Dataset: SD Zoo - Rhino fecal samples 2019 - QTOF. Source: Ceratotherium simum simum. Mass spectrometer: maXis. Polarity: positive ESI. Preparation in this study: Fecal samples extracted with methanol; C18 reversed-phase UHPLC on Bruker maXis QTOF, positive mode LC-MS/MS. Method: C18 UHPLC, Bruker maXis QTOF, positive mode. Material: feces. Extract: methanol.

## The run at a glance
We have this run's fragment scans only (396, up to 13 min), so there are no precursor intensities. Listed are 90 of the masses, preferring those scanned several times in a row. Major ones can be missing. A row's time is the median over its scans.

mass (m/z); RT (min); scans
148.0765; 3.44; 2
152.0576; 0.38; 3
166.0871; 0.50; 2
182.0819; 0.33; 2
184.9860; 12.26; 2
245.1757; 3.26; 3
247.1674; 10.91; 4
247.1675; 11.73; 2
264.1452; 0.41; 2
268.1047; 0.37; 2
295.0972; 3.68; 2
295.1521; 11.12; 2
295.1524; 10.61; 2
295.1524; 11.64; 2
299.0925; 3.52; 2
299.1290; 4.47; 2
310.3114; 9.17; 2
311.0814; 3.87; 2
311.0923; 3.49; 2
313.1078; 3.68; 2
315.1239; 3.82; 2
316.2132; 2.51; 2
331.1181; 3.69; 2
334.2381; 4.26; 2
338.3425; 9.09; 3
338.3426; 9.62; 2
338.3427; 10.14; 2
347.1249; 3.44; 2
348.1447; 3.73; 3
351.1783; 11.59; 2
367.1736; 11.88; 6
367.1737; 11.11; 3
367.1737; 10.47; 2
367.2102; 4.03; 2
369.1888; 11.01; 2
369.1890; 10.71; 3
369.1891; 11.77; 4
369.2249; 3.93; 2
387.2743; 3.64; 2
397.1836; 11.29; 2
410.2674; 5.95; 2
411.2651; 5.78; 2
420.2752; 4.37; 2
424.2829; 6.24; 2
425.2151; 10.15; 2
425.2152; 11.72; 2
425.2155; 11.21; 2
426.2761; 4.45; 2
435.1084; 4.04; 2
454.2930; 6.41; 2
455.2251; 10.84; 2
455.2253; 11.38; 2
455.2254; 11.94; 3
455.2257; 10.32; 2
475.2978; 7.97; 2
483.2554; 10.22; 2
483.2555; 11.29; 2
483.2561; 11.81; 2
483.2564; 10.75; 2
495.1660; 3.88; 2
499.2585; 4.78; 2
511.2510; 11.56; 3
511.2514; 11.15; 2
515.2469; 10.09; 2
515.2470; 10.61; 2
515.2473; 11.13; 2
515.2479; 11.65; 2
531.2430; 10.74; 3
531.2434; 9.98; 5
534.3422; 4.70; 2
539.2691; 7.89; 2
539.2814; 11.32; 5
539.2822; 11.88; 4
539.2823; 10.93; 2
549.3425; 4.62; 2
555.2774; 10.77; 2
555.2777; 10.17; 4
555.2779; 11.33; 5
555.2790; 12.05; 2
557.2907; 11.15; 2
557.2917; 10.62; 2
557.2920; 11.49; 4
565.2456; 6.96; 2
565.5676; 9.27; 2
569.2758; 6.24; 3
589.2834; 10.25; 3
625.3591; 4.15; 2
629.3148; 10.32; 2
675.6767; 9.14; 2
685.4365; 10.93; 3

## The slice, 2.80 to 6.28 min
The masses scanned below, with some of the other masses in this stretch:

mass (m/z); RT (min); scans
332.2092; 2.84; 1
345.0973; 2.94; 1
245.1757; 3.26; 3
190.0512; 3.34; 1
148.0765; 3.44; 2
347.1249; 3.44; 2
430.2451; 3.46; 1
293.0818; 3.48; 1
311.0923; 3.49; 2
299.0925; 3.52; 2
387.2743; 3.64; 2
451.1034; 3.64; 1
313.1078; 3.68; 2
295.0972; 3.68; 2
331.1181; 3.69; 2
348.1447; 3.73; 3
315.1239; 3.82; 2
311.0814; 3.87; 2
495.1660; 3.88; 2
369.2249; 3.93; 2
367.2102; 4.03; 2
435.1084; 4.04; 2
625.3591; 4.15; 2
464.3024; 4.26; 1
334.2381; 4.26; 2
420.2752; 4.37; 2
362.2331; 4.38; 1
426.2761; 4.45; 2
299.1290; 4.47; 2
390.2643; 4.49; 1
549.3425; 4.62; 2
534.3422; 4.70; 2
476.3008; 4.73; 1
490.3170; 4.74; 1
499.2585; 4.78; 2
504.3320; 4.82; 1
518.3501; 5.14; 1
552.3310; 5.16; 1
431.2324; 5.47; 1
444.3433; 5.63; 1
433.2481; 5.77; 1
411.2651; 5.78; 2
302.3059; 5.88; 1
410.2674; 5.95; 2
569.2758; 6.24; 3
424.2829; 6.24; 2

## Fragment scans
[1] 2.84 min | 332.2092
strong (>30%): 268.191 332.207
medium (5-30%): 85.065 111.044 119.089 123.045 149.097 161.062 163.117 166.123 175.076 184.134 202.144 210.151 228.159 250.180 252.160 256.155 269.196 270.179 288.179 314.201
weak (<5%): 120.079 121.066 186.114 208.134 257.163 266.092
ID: C16H30NO6+; most likely C16H29NO6 as [M+H]+. No structure assigned. Estimated probability 0.92.
Peaks:
m/z 85.065 C5H9O+
m/z 111.044 C6H7O2+
m/z 149.097 C10H13O+
m/z 166.123 C10H16NO+
m/z 175.076 C11H11O2+
m/z 184.134 C10H18NO2+
m/z 186.114 C9H16NO3+
m/z 202.144 C10H20NO3+
m/z 210.151 C12H20NO2+
m/z 250.180 C15H24NO2+
m/z 252.160 C14H22NO3+
m/z 256.155 C13H22NO4+ (C3H8O2 lost)
m/z 268.191 C15H26NO3+ (CH2O2 + H2O lost)
m/z 314.201 C16H28NO5+ (H2O lost)
m/z 332.207 C16H30NO6+ (precursor)

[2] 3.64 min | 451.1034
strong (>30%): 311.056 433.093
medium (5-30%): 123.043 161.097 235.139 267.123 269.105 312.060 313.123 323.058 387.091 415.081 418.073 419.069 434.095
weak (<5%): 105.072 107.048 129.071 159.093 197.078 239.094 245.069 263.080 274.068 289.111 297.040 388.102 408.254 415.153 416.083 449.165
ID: C24H19O9+; most likely C24H18O9 as [M+H]+. No structure assigned. Estimated probability 0.92.
Peaks:
m/z 297.040 C16H9O6+
m/z 311.056 C17H11O6+
m/z 323.058 C18H11O6+
m/z 387.091 C23H15O6+ (CH2O2 + H2O lost)
m/z 415.081 C24H15O7+ (2 H2O lost)
m/z 433.093 C24H17O8+ (H2O lost)

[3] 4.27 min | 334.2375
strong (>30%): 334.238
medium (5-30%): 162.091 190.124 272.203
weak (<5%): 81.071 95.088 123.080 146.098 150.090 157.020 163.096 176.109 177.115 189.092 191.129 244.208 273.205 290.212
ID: C20H32NO3+; most likely C20H31NO3 as [M+H]+. No structure assigned. Estimated probability 0.84.
Peaks:
m/z 81.071 C6H9+
m/z 123.080 C8H11O+
m/z 146.098 C10H12N+
m/z 162.091 C10H12NO+
m/z 176.109 C11H14NO+
m/z 189.092 C12H13O2+
m/z 190.124 C12H16NO+
m/z 244.208 C17H26N+ (C3H6O3 lost)
m/z 272.203 C18H26NO+ (C2H6O2 lost)
m/z 290.212 C18H28NO2+ (C2H4O lost)
m/z 334.238 C20H32NO3+ (precursor)

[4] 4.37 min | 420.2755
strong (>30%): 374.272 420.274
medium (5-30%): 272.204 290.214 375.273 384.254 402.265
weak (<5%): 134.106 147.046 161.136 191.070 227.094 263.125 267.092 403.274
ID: Ion formula C24H38NO5+; adduct and structure open. Estimated probability 1.00.
Peaks:
m/z 147.046 C9H7O2+
m/z 227.094 C11H15O5+
m/z 272.204 C18H26NO+
m/z 290.214 C18H28NO2+
m/z 374.272 C23H36NO3+ (CH2O2 lost)
m/z 384.254 C24H34NO3+ (2 H2O lost)
m/z 402.265 C24H36NO4+ (H2O lost)
m/z 420.274 C24H38NO5+ (precursor)
Candidates for C24H37NO5 [M+H]+, with the chance of each:
Aspochalasin E, CC1=CC2C=C(C)C(C)C3C(CC(C)C)NC(=O)C23C(=O)CC(O)C(O)C(O)CC1, p=0.19
none of these, p=0.81

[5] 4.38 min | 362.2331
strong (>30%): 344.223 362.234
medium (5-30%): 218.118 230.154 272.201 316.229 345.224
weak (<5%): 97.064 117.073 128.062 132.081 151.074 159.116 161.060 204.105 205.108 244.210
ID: Ion formula probably C21H32NO4+. Estimated probability 0.52.
Peaks:
m/z 97.064 C6H9O+
m/z 204.105 C12H14NO2+
m/z 218.118 C13H16NO2+
m/z 230.154 C15H20NO+
m/z 272.201 C18H26NO+ (C3H6O3 lost)
m/z 316.229 C20H30NO2+ (CH2O2 lost)
m/z 344.223 C21H30NO3+ (H2O lost)
m/z 362.234 C21H32NO4+ (precursor)

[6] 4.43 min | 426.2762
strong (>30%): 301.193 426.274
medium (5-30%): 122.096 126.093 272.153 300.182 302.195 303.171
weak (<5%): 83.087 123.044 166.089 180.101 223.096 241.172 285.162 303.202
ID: Ion formula probably C25H36N3O3+. Estimated probability 0.69.
Peaks:
m/z 122.096 C8H12N+
m/z 126.093 C7H12NO+
m/z 285.162 C17H21N2O2+
m/z 301.193 C18H25N2O2+
m/z 303.171 C17H23N2O3+
m/z 426.274 C25H36N3O3+ (precursor)

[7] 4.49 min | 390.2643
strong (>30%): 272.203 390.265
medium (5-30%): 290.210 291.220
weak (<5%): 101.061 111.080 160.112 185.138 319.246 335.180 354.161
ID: Ion formula C23H36NO4+; adduct and structure open. Estimated probability 0.98.
Peaks:
m/z 101.061 C5H9O2+
m/z 111.080 C7H11O+
m/z 160.112 C11H14N+
m/z 272.203 C18H26NO+
m/z 390.265 C23H36NO4+ (precursor)

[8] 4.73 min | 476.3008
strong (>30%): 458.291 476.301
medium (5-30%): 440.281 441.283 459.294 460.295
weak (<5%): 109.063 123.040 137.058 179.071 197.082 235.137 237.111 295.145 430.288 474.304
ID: C27H42NO6+; most likely C27H41NO6 as [M+H]+. No structure assigned. Estimated probability 0.87.
Peaks:
m/z 440.281 C27H38NO4+ (2 H2O lost)
m/z 458.291 C27H40NO5+ (H2O lost)
m/z 476.301 C27H42NO6+ (precursor)

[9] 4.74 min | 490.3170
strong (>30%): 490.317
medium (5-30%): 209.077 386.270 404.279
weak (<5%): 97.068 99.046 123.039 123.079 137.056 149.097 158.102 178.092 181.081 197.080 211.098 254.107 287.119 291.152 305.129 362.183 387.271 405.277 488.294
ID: Ion formula probably C28H44NO6+. This scan alone may not settle the call.

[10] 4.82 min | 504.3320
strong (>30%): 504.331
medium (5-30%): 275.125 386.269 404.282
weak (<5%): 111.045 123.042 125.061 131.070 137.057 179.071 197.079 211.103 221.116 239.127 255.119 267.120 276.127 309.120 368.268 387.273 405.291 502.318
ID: Ion formula probably C27H47NNaO6+. This scan alone may not settle the call. Estimated probability 0.74.
Peaks:
m/z 111.045 C6H7O2+
m/z 125.061 C7H9O2+
m/z 131.070 C6H11O3+
m/z 221.116 C11H18NaO3+
m/z 239.127 C11H20NaO4+
m/z 275.125 C14H20NaO4+
m/z 504.331 C27H47NNaO6+ (precursor)

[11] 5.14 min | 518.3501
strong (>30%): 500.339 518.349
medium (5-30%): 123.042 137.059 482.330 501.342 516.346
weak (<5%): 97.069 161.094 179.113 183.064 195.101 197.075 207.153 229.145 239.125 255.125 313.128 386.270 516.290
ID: Ion formula probably C30H48NO6+. This scan alone may not settle the call.

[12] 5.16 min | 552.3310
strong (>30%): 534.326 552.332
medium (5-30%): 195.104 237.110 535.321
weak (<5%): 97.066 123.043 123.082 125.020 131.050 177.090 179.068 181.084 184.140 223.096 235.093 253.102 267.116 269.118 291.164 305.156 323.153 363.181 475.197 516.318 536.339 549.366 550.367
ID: Ion formula probably C33H46NO6+. This scan alone may not settle the call. Estimated probability 0.80.
Peaks:
m/z 97.066 C6H9O+
m/z 123.082 C8H11O+
m/z 131.050 C9H7O+
m/z 223.096 C12H15O4+
m/z 253.102 C20H13+
m/z 267.116 C21H15+
m/z 269.118 C17H17O3+
m/z 305.156 C21H21O2+
m/z 363.181 C20H27O6+
m/z 516.318 C33H42NO4+ (2 H2O lost)
m/z 534.326 C33H44NO5+ (H2O lost)
m/z 552.332 C33H46NO6+ (precursor)

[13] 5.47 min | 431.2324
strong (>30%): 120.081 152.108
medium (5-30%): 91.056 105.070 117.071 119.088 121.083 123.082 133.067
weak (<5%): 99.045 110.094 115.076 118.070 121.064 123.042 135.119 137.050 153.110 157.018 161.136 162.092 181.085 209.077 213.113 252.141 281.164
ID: C27H31N2O3+; most likely C27H30N2O3 as [M+H]+. No structure assigned. Estimated probability 0.95.
Peaks:
m/z 91.056 C7H7+
m/z 105.070 C8H9+
m/z 117.071 C9H9+
m/z 120.081 C8H10N+
m/z 123.082 C8H11O+
m/z 133.067 C9H9O+
m/z 152.108 C9H14NO+
m/z 252.141 C17H18NO+
Candidates for C27H30N2O3 [M+H]+, with the chance of each:
O=C(CCc1ccccc1)NC(Cc1ccccc1)C(=O)NC(CO)Cc1ccccc1 (in silico), p=0.23
none of these, p=0.77

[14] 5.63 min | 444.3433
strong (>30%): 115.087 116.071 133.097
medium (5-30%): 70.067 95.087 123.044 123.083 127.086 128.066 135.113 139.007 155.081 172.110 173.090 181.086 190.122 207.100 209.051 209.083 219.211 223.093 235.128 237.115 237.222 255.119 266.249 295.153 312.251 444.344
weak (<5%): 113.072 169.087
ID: C23H46N3O5+; most likely C23H45N3O5 as [M+H]+. No structure assigned. Estimated probability 0.91.
Peaks:
m/z 70.067 C4H8N+
m/z 95.087 C7H11+
m/z 113.072 C5H9N2O+
m/z 115.087 C5H11N2O+
m/z 116.071 C5H10NO2+
m/z 133.097 C5H13N2O2+
m/z 135.113 C5H15N2O2+
m/z 155.081 C7H11N2O2+
m/z 169.087 C9H13O3+
m/z 172.110 C7H14N3O2+
m/z 207.100 C7H15N2O5+
m/z 219.211 C16H27+
m/z 235.128 C9H19N2O5+
m/z 237.222 C16H29O+
m/z 266.249 C17H32NO+
m/z 444.344 C23H46N3O5+ (precursor)
Candidates for C23H45N3O5 [M+H]+, with the chance of each:
CCCCCCCCCCCCCC(O)CC(=O)NCC(=O)NC(CCCN)C(=O)O (in silico), p=0.21
none of these, p=0.79

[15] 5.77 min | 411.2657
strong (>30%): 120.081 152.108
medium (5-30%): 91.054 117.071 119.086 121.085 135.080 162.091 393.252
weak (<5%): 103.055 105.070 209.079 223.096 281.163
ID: C25H35N2O3+; most likely C25H34N2O3 as [M+H]+. No structure assigned. Estimated probability 0.95.
Peaks:
m/z 91.054 C7H7+
m/z 117.071 C9H9+
m/z 119.086 C9H11+
m/z 120.081 C8H10N+
m/z 152.108 C9H14NO+
Candidates for C25H34N2O3 [M+H]+, with the chance of each:
CCCCCCC(=O)NC(Cc1ccccc1)C(=O)NC(CO)Cc1ccccc1 (in silico), p=0.18
none of these, p=0.82

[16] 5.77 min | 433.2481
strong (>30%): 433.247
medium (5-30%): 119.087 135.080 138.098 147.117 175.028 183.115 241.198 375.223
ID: Elutes with scan 15, and together they fit one molecule, C25H34N2O3, as [M+H]+ there and [M+Na]+ here. Going by this scan only: By mass alone: 119.087 C9H11+. Formula candidates: C27H33N2O3+, score 0.13. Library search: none.

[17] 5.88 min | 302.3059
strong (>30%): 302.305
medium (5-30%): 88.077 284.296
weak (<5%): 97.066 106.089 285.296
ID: C18H40NO2+; most likely C18H39NO2 as [M+H]+. No structure assigned. Estimated probability 0.88.
Peaks:
m/z 88.077 C4H10NO+
m/z 97.066 C6H9O+
m/z 284.296 C18H38NO+ (H2O lost)
m/z 302.305 C18H40NO2+ (precursor)

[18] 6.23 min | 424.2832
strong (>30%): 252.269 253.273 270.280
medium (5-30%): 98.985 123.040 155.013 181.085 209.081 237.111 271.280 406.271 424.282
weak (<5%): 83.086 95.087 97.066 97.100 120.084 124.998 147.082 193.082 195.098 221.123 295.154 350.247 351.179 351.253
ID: C20H43NO6P+; most likely C20H42NO6P as [M+H]+. No structure assigned. Estimated probability 0.86.
Peaks:
m/z 95.087 C7H11+
m/z 97.066 C6H9O+
m/z 98.985 H4O4P+
m/z 252.269 C17H34N+
m/z 270.280 C17H36NO+
m/z 350.247 C17H37NO4P+ (C3H6O2 lost)
m/z 406.271 C20H41NO5P+ (H2O lost)
m/z 424.282 C20H43NO6P+ (precursor)

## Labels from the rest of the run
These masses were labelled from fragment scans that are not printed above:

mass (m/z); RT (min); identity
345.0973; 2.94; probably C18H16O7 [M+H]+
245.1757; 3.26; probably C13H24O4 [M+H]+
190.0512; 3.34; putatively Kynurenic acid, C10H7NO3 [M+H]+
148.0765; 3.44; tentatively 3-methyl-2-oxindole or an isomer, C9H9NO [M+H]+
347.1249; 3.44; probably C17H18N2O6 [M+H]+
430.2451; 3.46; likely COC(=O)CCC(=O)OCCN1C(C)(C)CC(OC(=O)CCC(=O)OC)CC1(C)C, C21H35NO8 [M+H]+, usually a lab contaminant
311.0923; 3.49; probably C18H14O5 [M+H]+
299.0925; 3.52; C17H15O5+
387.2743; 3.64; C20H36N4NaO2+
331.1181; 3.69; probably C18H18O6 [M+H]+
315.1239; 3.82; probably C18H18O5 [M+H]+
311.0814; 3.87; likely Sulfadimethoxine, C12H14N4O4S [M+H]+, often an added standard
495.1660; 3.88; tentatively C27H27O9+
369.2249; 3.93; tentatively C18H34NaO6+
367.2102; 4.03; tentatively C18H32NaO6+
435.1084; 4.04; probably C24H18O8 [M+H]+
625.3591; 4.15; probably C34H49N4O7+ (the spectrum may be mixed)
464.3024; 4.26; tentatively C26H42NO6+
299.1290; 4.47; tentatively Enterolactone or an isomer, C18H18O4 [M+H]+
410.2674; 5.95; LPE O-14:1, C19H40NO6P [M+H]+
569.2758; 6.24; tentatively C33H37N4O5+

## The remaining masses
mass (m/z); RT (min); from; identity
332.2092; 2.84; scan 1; probably C16H29NO6 [M+H]+
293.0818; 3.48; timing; probably [M+H-H2O]+ of the molecule that gives 311.0923 (C18H14O5)
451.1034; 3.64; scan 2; probably C24H18O9 [M+H]+
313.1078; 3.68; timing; probably [M+H-H2O]+ of the molecule that gives 331.1181 (C18H18O6)
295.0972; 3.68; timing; probably [M+H-2H2O]+ of the molecule that gives 331.1181 (C18H18O6)
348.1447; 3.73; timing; probably [M+NH4]+ of the molecule that gives 331.1181 (C18H18O6)
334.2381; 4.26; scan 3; probably C20H31NO3 [M+H]+
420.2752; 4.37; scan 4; C24H38NO5+
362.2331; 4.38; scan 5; tentatively C21H32NO4+
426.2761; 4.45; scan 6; tentatively C25H36N3O3+
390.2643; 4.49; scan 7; C23H36NO4+
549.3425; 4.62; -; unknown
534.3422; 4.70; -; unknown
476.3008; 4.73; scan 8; probably C27H41NO6 [M+H]+
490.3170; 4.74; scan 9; tentatively C28H44NO6+
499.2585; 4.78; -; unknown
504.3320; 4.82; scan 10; tentatively C27H47NNaO6+
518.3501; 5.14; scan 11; tentatively C30H48NO6+
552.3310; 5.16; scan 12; tentatively C33H46NO6+
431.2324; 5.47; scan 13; probably C27H30N2O3 [M+H]+
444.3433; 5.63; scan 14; probably C23H45N3O5 [M+H]+
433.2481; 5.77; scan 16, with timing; probably [M+Na]+ of the molecule that gives 411.2651 (C25H34N2O3)
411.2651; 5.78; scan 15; probably C25H34N2O3 [M+H]+
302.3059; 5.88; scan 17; probably C18H39NO2 [M+H]+
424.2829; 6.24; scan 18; probably C20H42NO6P [M+H]+

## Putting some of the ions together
- At 3.49 min, 2 masses probably come from one molecule, C18H14O5: 311.0923 [M+H]+ and 293.0818 [M+H-H2O]+.
- At 3.69 min, 4 masses probably come from one molecule, C18H18O6: 331.1181 [M+H]+, 348.1447 [M+NH4]+, 313.1078 [M+H-H2O]+ and 295.0972 [M+H-2H2O]+.
- At 5.78 min, 2 masses probably come from one molecule, C25H34N2O3: 411.2651 [M+H]+ and 433.2481 [M+Na]+.